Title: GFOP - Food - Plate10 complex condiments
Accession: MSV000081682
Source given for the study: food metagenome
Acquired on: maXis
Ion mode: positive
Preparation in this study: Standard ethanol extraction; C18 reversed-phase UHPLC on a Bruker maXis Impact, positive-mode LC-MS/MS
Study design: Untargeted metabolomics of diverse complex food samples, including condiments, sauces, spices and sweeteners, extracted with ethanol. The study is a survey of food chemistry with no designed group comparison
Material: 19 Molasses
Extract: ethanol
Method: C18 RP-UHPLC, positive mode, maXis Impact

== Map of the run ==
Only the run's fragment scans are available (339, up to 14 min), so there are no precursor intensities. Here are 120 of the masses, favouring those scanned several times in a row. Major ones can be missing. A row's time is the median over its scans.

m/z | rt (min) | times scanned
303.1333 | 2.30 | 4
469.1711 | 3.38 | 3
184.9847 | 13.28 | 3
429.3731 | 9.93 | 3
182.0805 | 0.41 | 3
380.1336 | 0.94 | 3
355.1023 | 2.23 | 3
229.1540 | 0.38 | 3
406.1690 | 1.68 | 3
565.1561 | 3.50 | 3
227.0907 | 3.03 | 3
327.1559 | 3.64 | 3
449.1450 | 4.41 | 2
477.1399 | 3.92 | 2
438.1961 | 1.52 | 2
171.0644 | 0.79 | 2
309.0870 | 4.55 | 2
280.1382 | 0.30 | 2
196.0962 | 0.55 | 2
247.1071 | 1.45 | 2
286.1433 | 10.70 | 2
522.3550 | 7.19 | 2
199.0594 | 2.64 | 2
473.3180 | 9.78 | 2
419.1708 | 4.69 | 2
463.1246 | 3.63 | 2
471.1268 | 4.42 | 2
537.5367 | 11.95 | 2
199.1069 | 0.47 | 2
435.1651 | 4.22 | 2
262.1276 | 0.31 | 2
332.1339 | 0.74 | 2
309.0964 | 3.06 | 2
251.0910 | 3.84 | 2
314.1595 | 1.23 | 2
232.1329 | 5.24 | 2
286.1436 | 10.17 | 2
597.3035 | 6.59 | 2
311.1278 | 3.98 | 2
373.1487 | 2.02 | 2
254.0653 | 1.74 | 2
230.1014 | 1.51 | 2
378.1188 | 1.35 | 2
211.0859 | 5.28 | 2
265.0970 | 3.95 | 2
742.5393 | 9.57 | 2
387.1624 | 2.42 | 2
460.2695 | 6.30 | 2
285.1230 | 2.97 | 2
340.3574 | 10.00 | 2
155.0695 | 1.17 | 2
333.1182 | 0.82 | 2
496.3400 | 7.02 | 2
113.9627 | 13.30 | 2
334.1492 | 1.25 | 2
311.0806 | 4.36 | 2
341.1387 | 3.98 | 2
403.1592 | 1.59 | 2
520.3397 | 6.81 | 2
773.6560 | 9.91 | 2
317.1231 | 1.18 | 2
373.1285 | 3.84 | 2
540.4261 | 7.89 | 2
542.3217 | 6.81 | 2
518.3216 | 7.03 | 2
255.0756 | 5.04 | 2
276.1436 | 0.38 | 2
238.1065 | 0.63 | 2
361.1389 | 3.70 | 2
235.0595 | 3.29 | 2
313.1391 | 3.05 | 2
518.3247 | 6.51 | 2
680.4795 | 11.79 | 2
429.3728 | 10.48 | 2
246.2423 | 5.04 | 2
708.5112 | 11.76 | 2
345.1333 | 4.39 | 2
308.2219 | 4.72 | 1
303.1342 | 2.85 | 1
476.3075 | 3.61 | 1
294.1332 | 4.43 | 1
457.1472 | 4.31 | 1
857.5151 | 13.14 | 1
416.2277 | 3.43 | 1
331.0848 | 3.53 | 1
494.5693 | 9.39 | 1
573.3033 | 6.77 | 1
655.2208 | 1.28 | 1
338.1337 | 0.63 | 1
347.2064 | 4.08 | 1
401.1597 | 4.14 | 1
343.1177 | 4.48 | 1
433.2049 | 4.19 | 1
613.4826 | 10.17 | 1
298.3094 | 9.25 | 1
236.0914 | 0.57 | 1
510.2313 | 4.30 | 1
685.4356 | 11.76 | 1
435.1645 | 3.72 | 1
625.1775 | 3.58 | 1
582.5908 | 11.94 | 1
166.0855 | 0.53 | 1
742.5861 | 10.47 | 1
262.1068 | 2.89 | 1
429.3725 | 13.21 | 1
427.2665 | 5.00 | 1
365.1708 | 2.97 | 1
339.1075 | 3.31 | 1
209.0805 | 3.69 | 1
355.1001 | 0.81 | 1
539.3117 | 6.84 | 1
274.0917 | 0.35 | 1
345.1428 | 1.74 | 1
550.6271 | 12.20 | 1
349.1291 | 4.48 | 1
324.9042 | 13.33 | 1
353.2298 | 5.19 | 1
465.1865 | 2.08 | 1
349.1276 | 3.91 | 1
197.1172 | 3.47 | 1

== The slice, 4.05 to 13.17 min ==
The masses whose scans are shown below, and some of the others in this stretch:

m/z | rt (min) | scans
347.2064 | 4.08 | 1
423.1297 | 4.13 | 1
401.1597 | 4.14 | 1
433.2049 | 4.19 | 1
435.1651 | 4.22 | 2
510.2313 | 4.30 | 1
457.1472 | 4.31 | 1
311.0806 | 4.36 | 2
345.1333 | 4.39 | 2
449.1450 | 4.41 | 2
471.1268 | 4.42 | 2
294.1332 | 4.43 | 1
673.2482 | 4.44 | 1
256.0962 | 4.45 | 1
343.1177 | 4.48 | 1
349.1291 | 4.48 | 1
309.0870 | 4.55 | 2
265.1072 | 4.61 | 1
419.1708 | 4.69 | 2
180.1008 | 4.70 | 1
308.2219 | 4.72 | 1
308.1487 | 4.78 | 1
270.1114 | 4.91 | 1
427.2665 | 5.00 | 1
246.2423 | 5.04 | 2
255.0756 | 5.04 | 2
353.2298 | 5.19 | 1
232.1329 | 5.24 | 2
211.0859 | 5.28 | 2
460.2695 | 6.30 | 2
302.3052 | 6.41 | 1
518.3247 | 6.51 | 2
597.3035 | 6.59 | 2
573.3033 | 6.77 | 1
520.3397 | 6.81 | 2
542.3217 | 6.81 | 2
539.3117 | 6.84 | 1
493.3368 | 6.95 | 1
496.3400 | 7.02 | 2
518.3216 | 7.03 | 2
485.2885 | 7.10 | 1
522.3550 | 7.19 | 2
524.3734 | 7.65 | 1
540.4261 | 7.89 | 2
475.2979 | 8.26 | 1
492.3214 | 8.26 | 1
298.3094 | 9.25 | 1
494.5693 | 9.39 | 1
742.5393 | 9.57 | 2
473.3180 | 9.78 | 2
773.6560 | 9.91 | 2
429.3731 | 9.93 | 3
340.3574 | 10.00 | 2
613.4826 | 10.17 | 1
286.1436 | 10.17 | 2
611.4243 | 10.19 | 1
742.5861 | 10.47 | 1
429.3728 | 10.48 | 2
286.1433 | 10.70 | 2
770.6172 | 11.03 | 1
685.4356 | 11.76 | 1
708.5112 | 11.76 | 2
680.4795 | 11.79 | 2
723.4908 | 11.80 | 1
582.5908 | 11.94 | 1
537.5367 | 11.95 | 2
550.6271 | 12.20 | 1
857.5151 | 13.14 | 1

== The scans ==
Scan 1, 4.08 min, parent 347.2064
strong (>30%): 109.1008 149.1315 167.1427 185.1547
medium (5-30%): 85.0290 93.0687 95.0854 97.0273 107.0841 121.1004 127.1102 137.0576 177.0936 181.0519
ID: Likely formula C17H30O7 ([M+H]+, ion C17H31O7+). Class: Fatty Acyls.
Assigned peaks:
167.1427 = C11H19O+
149.1315 = C11H17+
127.1102 = C8H15O+
121.1004 = C9H13+
109.1008 = C8H13+
107.0841 = C8H11+
97.0273 = C5H5O2+
95.0854 = C7H11+
93.0687 = C7H9+
85.0290 = C4H5O2+

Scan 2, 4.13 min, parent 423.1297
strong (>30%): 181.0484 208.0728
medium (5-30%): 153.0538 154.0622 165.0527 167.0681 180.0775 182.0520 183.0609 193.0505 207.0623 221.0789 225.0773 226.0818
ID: Likely formula C20H22O10 ([M+H]+, ion C20H23O10+).
Assigned peaks:
226.0818 = C11H14O5+•
221.0789 = C12H13O4+
208.0728 = C11H12O4+•
181.0484 = C9H9O4+
180.0775 = C10H12O3+•
167.0681 = C9H11O3+
165.0527 = C9H9O3+
153.0538 = C8H9O3+
Candidates for C20H22O10 [M+H]+, with the chance of each:
COc1cc(C(=O)C(CO)Oc2c(OC)cc(C(=O)O)cc2OC)cc(OC)c1O 0.47
none of these 0.53

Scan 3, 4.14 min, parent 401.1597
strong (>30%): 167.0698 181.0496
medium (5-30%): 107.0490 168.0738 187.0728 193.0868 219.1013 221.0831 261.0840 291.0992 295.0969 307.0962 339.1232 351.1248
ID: Ion formula probably C22H25O7+.
Assigned peaks:
339.1232 = C20H19O5+
307.0962 = C19H15O4+
295.0969 = C18H15O4+
291.0992 = C19H15O3+
219.1013 = C13H15O3+
187.0728 = C12H11O2+
181.0496 = C9H9O4+
167.0698 = C9H11O3+
107.0490 = C7H7O+

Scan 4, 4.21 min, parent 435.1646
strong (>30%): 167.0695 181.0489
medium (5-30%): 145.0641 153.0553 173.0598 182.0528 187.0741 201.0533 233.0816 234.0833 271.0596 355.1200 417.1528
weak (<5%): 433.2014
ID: Likely formula C22H26O9 ([M+H]+, ion C22H27O9+). Class: Furanoid lignans.
Assigned peaks:
417.1528 = C22H25O8+
271.0596 = C15H11O5+
201.0533 = C12H9O3+
187.0741 = C12H11O2+
181.0489 = C9H9O4+
173.0598 = C11H9O2+
167.0695 = C9H11O3+
145.0641 = C10H9O+
Candidates for C22H26O9 [M+H]+, with the chance of each:
Ciwujiatone, COc1cc(C(=O)C2COC(c3cc(OC)c(O)c(OC)c3)C2CO)cc(OC)c1O 0.45
COc1cc(C2OCC3C2COC3(O)c2cc(OC)c(O)c(OC)c2)cc(OC)c1O (in silico) 0.03
none of these 0.52

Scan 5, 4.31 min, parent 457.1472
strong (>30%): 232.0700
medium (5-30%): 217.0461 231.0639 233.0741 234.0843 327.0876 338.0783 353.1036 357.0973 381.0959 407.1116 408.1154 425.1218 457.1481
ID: Likely formula C22H26O9 ([M+Na]+, ion C22H26NaO9+). This ion alone may not settle the call.
Assigned peaks:
457.1481 = precursor
357.0973 = C19H17O7+
231.0639 = C13H11O4+
217.0461 = C10H10NaO4+

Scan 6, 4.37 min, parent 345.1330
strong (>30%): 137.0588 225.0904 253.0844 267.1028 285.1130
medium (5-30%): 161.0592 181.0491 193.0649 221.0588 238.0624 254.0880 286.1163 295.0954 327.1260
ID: Composition C19H21O6+; not identified further.
Assigned peaks:
295.0954 = C18H15O4+
253.0844 = C16H13O3+
238.0624 = C15H10O3+•
225.0904 = C15H13O2+
193.0649 = C14H9O+
181.0491 = C9H9O4+
161.0592 = C10H9O2+
137.0588 = C8H9O2+

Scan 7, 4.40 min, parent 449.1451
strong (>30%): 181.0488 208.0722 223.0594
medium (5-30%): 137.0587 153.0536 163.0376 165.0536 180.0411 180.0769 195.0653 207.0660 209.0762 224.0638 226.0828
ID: Likely formula C22H24O10 ([M+H]+, ion C22H25O10+). Class: Organooxygen compounds.
Assigned peaks:
226.0828 = C11H14O5+•
223.0594 = C11H11O5+
208.0722 = C11H12O4+•
195.0653 = C10H11O4+
181.0488 = C9H9O4+
180.0769 = C10H12O3+•
165.0536 = C9H9O3+
163.0376 = C9H7O3+
153.0536 = C8H9O3+
137.0587 = C8H9O2+
Candidates for C22H24O10 [M+H]+, with the chance of each:
COc1cc(C(=O)C(CO)Oc2c(OC)cc(C=CC(=O)O)cc2OC)cc(OC)c1O (in silico) 0.12
none of these 0.88

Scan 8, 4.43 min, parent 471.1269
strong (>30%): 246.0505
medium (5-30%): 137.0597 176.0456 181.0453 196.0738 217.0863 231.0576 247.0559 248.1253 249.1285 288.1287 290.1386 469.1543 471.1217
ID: Elutes with scan 7, and the two masses fit one molecule, C22H24O10, as [M+H]+ there and [M+Na]+ here. So this ion is probably C22H24NaO10+.
Assigned peaks:
471.1217 = precursor
246.0505 = C13H10O5+•
217.0863 = C13H13O3+
181.0453 = C7H10NaO4+
137.0597 = C8H9O2+
Candidates for C22H24O10 [M+Na]+, with the chance of each:
COc1cc(C(=O)C(CO)Oc2c(OC)cc(C=CC(=O)O)cc2OC)cc(OC)c1O (in silico) 0.18
none of these 0.82

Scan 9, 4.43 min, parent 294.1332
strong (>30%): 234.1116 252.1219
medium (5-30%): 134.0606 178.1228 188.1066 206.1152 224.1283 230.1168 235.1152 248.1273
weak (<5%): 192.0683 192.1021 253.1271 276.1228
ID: Likely formula C15H19NO5 ([M+H]+, ion C15H20NO5+).
Assigned peaks:
252.1219 = C13H18NO4+
248.1273 = C14H18NO3+
234.1116 = C13H16NO3+
230.1168 = C14H16NO2+
224.1283 = C12H18NO3+
206.1152 = C12H16NO2+
192.1021 = C11H14NO2+
188.1066 = C12H14NO+
178.1228 = C11H16NO+

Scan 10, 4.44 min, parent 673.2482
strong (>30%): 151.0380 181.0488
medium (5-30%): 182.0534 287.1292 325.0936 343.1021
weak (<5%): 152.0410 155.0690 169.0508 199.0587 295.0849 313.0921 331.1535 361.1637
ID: Likely formula C34H40O14 ([M+H]+, ion C34H41O14+).
Assigned peaks:
343.1021 = C15H19O9+
199.0587 = C9H11O5+
181.0488 = C9H9O4+
151.0380 = C8H7O3+

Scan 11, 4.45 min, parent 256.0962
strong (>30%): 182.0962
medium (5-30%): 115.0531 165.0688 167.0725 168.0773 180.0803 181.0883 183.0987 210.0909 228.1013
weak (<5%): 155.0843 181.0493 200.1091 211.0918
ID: Tentatively O=Cc1ccc2n1C(Cc1ccccc1)C(=O)OC2 (C15H13NO3, [M+H]+).
Assigned peaks:
228.1013 = C14H14NO2+
210.0909 = C14H12NO+
182.0962 = C13H12N+
181.0883 = C13H11N+•
180.0803 = C13H10N+
167.0725 = C12H9N+•
165.0688 = C13H9+
115.0531 = C9H7+
Candidates for C15H13NO3 [M+H]+, with the chance of each:
O=Cc1ccc2n1C(Cc1ccccc1)C(=O)OC2 0.63
O=C(O)Cc1cc2c([nH]1)C(=O)c1ccccc1CC2 0.04
none of these 0.33

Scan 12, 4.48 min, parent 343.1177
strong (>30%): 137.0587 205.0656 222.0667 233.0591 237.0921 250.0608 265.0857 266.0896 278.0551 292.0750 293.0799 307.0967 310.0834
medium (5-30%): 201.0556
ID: Likely formula C19H18O6 ([M+H]+, ion C19H19O6+).
Assigned peaks:
310.0834 = C18H14O5+•
307.0967 = C19H15O4+
293.0799 = C18H13O4+
278.0551 = C17H10O4+•
265.0857 = C17H13O3+
250.0608 = C16H10O3+•
233.0591 = C16H9O2+
222.0667 = C15H10O2+•
137.0587 = C8H9O2+
Candidates for C19H18O6 [M+H]+, with the chance of each:
Decarboxylated 8,5'-diferulic acid, COc1cc(C=Cc2cc(C=CC(=O)O)cc(OC)c2O)ccc1O 0.14
COc1cc(C=Cc2cc(O)c(OC)cc2C=CC(=O)O)ccc1O 0.08
none of these 0.78

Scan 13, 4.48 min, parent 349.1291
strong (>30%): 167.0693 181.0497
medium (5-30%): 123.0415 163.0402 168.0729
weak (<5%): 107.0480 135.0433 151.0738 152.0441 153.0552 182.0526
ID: Likely formula C18H20O7 ([M+H]+, ion C18H21O7+).
Assigned peaks:
181.0497 = C9H9O4+
167.0693 = C9H11O3+
Candidates for C18H20O7 [M+H]+, with the chance of each:
1,2-bis(4-hydroxy-3,5-dimethoxyphenyl)ethanone, COc1cc(CC(=O)c2cc(OC)c(O)c(OC)c2)cc(OC)c1O 0.18
COc1cc(OC)c2c(c1)OC(c1cc(O)c(O)c(OC)c1)C(O)C2 0.06
Machaerol C, COc1ccc(C2COc3c(cc(O)c(OC)c3O)C2)c(O)c1OC 0.04
none of these 0.72

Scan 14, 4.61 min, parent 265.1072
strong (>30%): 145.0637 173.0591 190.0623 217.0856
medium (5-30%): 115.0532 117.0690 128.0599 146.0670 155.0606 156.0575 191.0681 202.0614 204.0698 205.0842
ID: Composition C14H17O5+; not identified further.
Assigned peaks:
217.0856 = C13H13O3+
205.0842 = C12H13O3+
190.0623 = C11H10O3+•
173.0591 = C11H9O2+
145.0637 = C10H9O+
117.0690 = C9H9+
115.0532 = C9H7+
Candidates, with the chance of each:
COC(=O)C=CC=Cc1cc(OC)c(O)c(OC)c1 as [M+H]+ 0.06
COc1cc(C2OCC3C(O)OCC23)cc(OC)c1O as [M+H-H2O]+ 0.05
none of these 0.89

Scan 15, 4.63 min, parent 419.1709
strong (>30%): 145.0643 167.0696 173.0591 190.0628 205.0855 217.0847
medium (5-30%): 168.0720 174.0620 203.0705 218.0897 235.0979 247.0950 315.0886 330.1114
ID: [M+H]+ of C22H26O8. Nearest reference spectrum syringaresinol, Oc1c(OC)cc(C2OCC3C(c4cc(OC)c(O)c(OC)c4)OCC23)cc1OC; the fit is partial, so an isomer is as likely. (Lignans, neolignans and related compounds > Furanoid lignans).
Assigned peaks:
217.0847 = C13H13O3+
205.0855 = C12H13O3+
203.0705 = C12H11O3+
190.0628 = C11H10O3+•
173.0591 = C11H9O2+
167.0696 = C9H11O3+
145.0643 = C10H9O+

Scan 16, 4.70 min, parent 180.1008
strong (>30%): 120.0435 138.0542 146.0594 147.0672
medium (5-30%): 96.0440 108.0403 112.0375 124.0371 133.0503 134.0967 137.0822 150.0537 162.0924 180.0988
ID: Likely formula C10H13NO2 ([M+H]+, ion C10H14NO2+).
Assigned peaks:
180.0988 = precursor
150.0537 = C8H8NO2+
147.0672 = C9H9NO+•
146.0594 = C9H8NO+
138.0542 = C7H8NO2+
134.0967 = C9H12N+
133.0503 = C8H7NO+•
120.0435 = C7H6NO+
112.0375 = C5H6NO2+
96.0440 = C5H6NO+

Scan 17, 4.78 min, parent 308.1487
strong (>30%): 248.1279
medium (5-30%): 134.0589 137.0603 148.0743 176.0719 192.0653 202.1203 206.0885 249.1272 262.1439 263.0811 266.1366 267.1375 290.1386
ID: Likely formula C16H21NO5 ([M+H]+, ion C16H22NO5+).
Assigned peaks:
290.1386 = C16H20NO4+
266.1366 = C14H20NO4+
262.1439 = C15H20NO3+
248.1279 = C14H18NO3+
202.1203 = C13H16NO+
192.0653 = C10H10NO3+
148.0743 = C9H10NO+
134.0589 = C8H8NO+

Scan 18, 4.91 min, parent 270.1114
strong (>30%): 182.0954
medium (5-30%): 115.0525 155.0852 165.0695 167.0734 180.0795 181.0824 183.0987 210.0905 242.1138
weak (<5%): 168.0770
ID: Likely formula C16H15NO3 ([M+H]+, ion C16H16NO3+).
Assigned peaks:
210.0905 = C14H12NO+
182.0954 = C13H12N+
180.0795 = C13H10N+
165.0695 = C13H9+
155.0852 = C12H11+
115.0525 = C9H7+

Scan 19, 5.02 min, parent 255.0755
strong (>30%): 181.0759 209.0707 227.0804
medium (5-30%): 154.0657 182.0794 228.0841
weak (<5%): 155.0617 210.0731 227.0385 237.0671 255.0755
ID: Likely formula C14H10N2O3 ([M+H]+, ion C14H11N2O3+).
Assigned peaks:
255.0755 = precursor
227.0804 = C13H11N2O2+
209.0707 = C13H9N2O+
181.0759 = C12H9N2+
Candidates for C14H10N2O3 [M+H]+, with the chance of each:
9H-Pyrido(3,4-b)indole-3-carboxylic acid, 1-acetyl-, CC(=O)c1nc(C(=O)O)cc2c1[nH]c1ccccc12 0.15
O=C(O)c1cc2c([nH]c3ccccc32)c(C=CO)n1 (in silico) 0.10
none of these 0.75

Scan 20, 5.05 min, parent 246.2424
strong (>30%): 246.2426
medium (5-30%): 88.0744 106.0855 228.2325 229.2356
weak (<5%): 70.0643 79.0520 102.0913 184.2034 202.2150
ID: Composition C14H32NO2+; not identified further. Class: Fatty Acyls.
Assigned peaks:
246.2426 = precursor
228.2325 = C14H30NO+
202.2150 = C12H28NO+

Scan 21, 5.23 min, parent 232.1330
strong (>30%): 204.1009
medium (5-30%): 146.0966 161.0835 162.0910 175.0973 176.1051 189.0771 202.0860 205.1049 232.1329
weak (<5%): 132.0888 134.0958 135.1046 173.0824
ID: Likely formula C14H17NO2 ([M+H]+, ion C14H18NO2+).
Assigned peaks:
232.1329 = precursor
204.1009 = C12H14NO2+
202.0860 = C12H12NO2+
189.0771 = C11H11NO2+•
176.1051 = C11H14NO+
175.0973 = C11H13NO+•
162.0910 = C10H12NO+
161.0835 = C10H11NO+•
146.0966 = C10H12N+
134.0958 = C9H12N+
Candidates for C14H17NO2 [M+H]+, with the chance of each:
6-ethoxy-2,2,4-trimethylquinolin-8-one, CCOC1=CC(=O)C2=NC(C)(C)C=C(C)C2=C1 0.17
none of these 0.83

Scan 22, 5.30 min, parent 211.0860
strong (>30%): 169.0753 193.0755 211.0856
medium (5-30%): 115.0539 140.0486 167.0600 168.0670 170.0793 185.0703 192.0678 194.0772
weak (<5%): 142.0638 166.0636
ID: Putatively 1-acetyl beta carboline (C13H10N2O, [M+H]+): CC(=O)c1nccc2c1[nH]c1ccccc12.
Assigned peaks:
211.0856 = precursor
193.0755 = C13H9N2+
185.0703 = C11H9N2O+
169.0753 = C11H9N2+
167.0600 = C11H7N2+
166.0636 = C12H8N+

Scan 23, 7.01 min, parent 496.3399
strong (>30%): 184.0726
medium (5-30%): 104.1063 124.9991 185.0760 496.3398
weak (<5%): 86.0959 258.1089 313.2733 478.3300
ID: Fragments are those of a lysophosphatidylcholine. Mass fits LPC 16:0, C24H50NO7P, as [M+H]+.
Assigned peaks:
496.3398 = precursor
478.3300 = C24H49NO6P+
313.2733 = C19H37O3+
184.0726 = C5H15NO4P+
124.9991 = C2H6O4P+
104.1063 = C5H14NO+

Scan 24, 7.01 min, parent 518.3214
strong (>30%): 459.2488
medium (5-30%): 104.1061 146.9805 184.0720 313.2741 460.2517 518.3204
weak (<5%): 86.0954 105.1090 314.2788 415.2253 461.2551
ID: Appears at about the same time as scan 23, and together they fit one molecule, C24H50NO7P, as [M+H]+ there and [M+Na]+ here. [M+Na]+ of C24H50NO7P. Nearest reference: LPC 16:0; the fit is partial.
Assigned peaks:
518.3204 = precursor
459.2488 = C21H41NaO7P+
146.9805 = C2H5NaO4P+
104.1061 = C5H14NO+
86.0954 = C5H12N+

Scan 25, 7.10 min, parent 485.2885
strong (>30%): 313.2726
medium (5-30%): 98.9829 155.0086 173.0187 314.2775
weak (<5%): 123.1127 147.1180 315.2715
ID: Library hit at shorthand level: LPG 16:0 | C22H45O9P | [M+H]+. Compound class: lysophosphatidylglycerol.
Assigned peaks:
313.2726 = C19H37O3+
173.0187 = C3H10O6P+
155.0086 = C3H8O5P+

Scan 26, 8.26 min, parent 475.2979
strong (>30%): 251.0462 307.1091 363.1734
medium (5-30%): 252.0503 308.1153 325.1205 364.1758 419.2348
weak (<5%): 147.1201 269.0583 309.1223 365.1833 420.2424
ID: Likely formula C28H43O4P ([M+H]+, ion C28H44O4P+). Class: Organic phosphoric acids and derivatives.
Assigned peaks:
419.2348 = C24H36O4P+
307.1091 = C16H20O4P+

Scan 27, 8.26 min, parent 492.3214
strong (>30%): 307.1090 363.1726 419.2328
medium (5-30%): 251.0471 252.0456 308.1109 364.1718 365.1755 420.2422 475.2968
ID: Comes out with scan 26, and the two masses fit one molecule, C28H43O4P, as [M+H]+ there and [M+NH4]+ here. Tentatively bis(2,4-ditert-butylphenyl) hydrogen phosphate, CC(C)(C)c1ccc(OP(=O)(O)Oc2ccc(C(C)(C)C)cc2C(C)(C)C)c(C(C)(C)C)c1 (C28H43O4P, [M+NH4]+).
Assigned peaks:
475.2968 = C28H44O4P+
420.2422 = C24H37O4P+•
419.2328 = C24H36O4P+
363.1726 = C20H28O4P+
307.1090 = C16H20O4P+
Candidates for C28H43O4P [M+NH4]+, with the chance of each:
bis(2,4-ditert-butylphenyl) hydrogen phosphate, CC(C)(C)c1ccc(OP(=O)(O)Oc2ccc(C(C)(C)C)cc2C(C)(C)C)c(C(C)(C)C)c1 0.64
bis(2,6-ditert-butylphenyl) hydrogen phosphate, CC(C)(C)c1cccc(C(C)(C)C)c1OP(=O)(O)Oc1c(C(C)(C)C)cccc1C(C)(C)C 0.04
bis(3,5-ditert-butylphenyl) hydrogen phosphate, CC(C)(C)c1cc(OP(=O)(O)Oc2cc(C(C)(C)C)cc(C(C)(C)C)c2)cc(C(C)(C)C)c1 0.03
none of these 0.29

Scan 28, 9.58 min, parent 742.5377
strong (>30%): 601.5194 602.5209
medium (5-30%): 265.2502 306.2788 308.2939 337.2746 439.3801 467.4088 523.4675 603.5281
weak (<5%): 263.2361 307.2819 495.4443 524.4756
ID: [M+H]+ of PE 36:3, C41H76NO8P (rule-based lipid annotation). Sum composition; the individual chains are not resolved.
Assigned peaks:
603.5281 = C39H71O4+
601.5194 = C39H69O4+
523.4675 = C33H63O4+
467.4088 = C29H55O4+
308.2939 = C20H38NO+
306.2788 = C20H36NO+
265.2502 = C18H33O+
263.2361 = C18H31O+

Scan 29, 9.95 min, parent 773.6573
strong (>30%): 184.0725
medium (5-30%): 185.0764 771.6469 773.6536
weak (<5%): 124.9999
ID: [M+H]+ of SM 39:1;O2, C44H89N2O6P.
Assigned peaks:
184.0725 = C5H15NO4P+

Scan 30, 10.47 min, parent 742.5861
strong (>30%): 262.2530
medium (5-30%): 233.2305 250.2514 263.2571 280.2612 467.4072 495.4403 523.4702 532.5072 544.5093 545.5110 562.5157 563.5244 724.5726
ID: Likely formula C42H79NO9 ([M+H]+, ion C42H80NO9+). Class: Sphingolipids.
Assigned peaks:
724.5726 = C42H78NO8+
562.5157 = C36H68NO3+
545.5110 = C33H69O5+
544.5093 = C36H66NO2+
532.5072 = C35H66NO2+
523.4702 = C33H63O4+
495.4403 = C31H59O4+
467.4072 = C29H55O4+
280.2612 = C18H34NO+
262.2530 = C18H32N+
250.2514 = C17H32N+

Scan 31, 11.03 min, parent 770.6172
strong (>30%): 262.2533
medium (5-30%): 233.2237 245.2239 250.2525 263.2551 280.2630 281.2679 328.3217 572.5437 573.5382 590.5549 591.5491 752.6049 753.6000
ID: [M+H]+ of HexCer 38:2;O3, C44H83NO9.
Assigned peaks:
752.6049 = C44H82NO8+
591.5491 = C42H71O+
328.3217 = C20H42NO2+
280.2630 = C18H34NO+
262.2533 = C18H32N+
250.2525 = C17H32N+
245.2239 = C18H29+
233.2237 = C17H29+

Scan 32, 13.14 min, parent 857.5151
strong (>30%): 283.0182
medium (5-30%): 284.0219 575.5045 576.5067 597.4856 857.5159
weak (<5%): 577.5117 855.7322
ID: Likely formula C43H79O13P ([M+Na]+, ion C43H79NaO13P+). Class: Glycerophospholipids.
Assigned peaks:
857.5159 = precursor
575.5045 = C37H67O4+

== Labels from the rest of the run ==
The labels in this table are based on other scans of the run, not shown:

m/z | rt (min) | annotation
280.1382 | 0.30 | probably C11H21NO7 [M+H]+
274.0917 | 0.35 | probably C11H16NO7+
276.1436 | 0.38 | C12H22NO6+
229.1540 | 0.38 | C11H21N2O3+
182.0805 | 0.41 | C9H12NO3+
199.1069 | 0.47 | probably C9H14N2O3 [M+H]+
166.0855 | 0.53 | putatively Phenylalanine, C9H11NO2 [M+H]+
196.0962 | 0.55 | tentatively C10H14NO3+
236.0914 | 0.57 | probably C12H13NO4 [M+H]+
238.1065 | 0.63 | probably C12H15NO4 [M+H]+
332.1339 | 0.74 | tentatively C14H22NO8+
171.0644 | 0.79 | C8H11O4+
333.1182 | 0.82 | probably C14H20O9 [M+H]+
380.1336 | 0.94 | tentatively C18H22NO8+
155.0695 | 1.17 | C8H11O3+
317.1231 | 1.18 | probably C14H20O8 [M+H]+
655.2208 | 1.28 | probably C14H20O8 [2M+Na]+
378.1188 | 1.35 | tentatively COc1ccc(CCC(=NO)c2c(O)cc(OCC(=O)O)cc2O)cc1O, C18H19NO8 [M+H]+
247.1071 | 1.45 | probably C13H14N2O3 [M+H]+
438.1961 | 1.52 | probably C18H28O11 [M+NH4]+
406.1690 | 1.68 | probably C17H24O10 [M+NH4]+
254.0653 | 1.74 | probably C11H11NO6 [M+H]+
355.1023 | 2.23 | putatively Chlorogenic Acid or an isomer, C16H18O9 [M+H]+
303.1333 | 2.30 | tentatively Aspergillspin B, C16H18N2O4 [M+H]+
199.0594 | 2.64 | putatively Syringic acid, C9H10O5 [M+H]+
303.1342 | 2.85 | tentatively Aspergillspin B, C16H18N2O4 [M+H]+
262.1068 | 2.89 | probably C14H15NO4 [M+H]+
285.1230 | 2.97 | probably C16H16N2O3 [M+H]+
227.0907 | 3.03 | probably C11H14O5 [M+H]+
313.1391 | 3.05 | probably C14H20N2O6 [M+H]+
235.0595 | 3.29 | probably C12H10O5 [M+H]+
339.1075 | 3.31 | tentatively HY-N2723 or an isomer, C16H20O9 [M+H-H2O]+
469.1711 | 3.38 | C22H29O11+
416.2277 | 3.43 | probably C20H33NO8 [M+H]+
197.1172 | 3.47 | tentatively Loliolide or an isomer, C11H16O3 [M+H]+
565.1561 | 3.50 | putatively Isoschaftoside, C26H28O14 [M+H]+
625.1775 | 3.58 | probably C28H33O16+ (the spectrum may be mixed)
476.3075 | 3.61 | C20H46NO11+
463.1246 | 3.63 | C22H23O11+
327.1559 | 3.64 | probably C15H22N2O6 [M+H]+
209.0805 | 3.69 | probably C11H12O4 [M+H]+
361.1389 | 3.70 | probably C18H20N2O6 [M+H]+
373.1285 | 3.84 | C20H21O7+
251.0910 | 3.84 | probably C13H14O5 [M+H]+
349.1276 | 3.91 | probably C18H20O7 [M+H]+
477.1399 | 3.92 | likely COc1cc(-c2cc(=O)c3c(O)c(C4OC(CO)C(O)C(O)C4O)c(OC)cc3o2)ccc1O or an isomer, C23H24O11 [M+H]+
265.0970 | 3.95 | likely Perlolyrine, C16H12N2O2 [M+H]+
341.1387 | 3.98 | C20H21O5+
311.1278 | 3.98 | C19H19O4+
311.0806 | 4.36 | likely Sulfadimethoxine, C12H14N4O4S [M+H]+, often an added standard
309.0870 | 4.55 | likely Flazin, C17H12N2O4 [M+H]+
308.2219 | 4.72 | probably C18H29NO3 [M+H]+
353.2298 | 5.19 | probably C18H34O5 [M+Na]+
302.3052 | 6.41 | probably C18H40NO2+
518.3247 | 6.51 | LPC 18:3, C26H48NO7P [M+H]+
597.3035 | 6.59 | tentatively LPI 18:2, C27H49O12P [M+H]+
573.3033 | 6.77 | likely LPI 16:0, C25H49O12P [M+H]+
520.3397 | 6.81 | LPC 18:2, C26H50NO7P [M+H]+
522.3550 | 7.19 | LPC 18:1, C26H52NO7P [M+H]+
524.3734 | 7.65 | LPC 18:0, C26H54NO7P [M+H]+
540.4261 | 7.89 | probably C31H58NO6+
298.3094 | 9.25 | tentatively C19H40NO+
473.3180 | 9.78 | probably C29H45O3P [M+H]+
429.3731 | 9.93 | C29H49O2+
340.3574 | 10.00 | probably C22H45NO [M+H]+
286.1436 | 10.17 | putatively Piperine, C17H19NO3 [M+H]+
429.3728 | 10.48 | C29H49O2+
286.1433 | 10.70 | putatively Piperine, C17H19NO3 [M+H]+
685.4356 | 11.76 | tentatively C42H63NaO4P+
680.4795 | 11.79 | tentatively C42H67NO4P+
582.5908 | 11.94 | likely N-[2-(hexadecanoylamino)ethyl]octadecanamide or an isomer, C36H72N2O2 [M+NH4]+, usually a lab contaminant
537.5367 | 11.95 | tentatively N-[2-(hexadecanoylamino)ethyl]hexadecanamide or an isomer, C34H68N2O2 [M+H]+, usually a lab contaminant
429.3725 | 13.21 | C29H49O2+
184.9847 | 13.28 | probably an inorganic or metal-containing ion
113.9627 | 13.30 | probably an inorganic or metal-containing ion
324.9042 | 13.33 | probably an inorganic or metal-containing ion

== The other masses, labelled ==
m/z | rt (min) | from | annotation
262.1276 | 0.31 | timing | probably [M+H-H2O]+ of the molecule that gives 280.1382 (C11H21NO7)
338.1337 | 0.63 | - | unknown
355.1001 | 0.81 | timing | probably [M+Na]+ of the molecule that gives 333.1182 (C14H20O9)
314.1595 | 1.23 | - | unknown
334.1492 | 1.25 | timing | probably [M+NH4]+ of the molecule that gives 317.1231 (C14H20O8)
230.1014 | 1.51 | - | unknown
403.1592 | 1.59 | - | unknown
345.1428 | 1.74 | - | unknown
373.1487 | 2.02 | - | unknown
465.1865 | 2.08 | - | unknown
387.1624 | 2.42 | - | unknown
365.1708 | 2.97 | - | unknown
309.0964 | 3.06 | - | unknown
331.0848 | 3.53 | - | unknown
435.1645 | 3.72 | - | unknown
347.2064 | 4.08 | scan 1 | probably C17H30O7 [M+H]+
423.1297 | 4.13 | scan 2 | probably C20H22O10 [M+H]+
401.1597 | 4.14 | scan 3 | tentatively C22H25O7+
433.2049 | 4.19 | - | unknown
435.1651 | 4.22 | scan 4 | probably C22H26O9 [M+H]+
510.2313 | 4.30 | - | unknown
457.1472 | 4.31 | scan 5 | probably C22H26O9 [M+Na]+
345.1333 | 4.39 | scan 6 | C19H21O6+
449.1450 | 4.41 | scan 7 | probably C22H24O10 [M+H]+
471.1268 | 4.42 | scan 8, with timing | probably [M+Na]+ of the molecule that gives 449.1450 (C22H24O10)
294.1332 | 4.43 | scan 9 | probably C15H19NO5 [M+H]+
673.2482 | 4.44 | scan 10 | probably C34H40O14 [M+H]+
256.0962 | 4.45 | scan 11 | tentatively O=Cc1ccc2n1C(Cc1ccccc1)C(=O)OC2, C15H13NO3 [M+H]+
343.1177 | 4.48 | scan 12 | probably C19H18O6 [M+H]+
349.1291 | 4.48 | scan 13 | probably C18H20O7 [M+H]+
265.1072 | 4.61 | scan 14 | C14H17O5+
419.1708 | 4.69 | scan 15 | tentatively syringaresinol or an isomer, C22H26O8 [M+H]+
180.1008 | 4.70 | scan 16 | probably C10H13NO2 [M+H]+
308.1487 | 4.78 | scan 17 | probably C16H21NO5 [M+H]+
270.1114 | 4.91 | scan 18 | probably C16H15NO3 [M+H]+
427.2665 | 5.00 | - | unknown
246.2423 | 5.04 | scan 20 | C14H32NO2+
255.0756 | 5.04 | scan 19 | probably C14H10N2O3 [M+H]+
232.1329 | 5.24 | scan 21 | probably C14H17NO2 [M+H]+
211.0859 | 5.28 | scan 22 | putatively 1-acetyl beta carboline, C13H10N2O [M+H]+
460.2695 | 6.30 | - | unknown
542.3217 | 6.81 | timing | probably [M+Na]+ of the molecule that gives 520.3397 (LPC 18:2)
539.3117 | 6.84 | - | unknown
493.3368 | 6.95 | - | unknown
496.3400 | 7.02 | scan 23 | LPC 16:0, C24H50NO7P [M+H]+
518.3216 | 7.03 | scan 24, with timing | probably [M+Na]+ of the molecule that gives 496.3400 (LPC 16:0)
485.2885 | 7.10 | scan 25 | putatively LPG 16:0, C22H45O9P [M+H]+
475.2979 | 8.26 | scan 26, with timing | probably [M+H]+ of the molecule that gives 492.3214 (C28H43O4P), usually a lab contaminant
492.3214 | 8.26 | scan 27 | tentatively bis(2,4-ditert-butylphenyl) hydrogen phosphate, C28H43O4P [M+NH4]+, usually a lab contaminant
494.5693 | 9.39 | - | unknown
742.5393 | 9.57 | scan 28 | PE 36:3, C41H76NO8P [M+H]+
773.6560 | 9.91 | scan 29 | SM 39:1;O2, C44H89N2O6P [M+H]+
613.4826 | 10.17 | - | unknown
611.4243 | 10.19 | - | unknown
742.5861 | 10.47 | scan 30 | probably C42H79NO9 [M+H]+
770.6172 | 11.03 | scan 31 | HexCer 38:2;O3, C44H83NO9 [M+H]+
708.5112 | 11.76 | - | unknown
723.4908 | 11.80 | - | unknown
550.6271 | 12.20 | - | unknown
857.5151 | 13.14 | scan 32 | probably C43H79O13P [M+Na]+

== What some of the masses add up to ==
- At 0.30 min, 2 masses probably come from one molecule, C11H21NO7: 280.1382 [M+H]+ and 262.1276 [M+H-H2O]+.
- At 0.82 min, 2 masses probably come from one molecule, C14H20O9: 333.1182 [M+H]+ and 355.1001 [M+Na]+.
- At 1.18 min, 2 masses probably come from one molecule, C14H20O8: 317.1231 [M+H]+ and 334.1492 [M+NH4]+.
- At 4.41 min, 2 masses probably come from one molecule, C22H24O10: 449.1450 [M+H]+ and 471.1268 [M+Na]+.
- At 6.81 min, 2 masses probably come from one molecule, LPC 18:2 (C26H50NO7P): 520.3397 [M+H]+ and 542.3217 [M+Na]+.
- At 7.02 min, 2 masses probably come from one molecule, LPC 16:0 (C24H50NO7P): 496.3400 [M+H]+ and 518.3216 [M+Na]+.
- At 8.26 min, 2 masses probably come from one molecule, tentatively bis(2,4-ditert-butylphenyl) hydrogen phosphate (C28H43O4P), usually a lab contaminant: 492.3214 [M+NH4]+ and 475.2979 [M+H]+.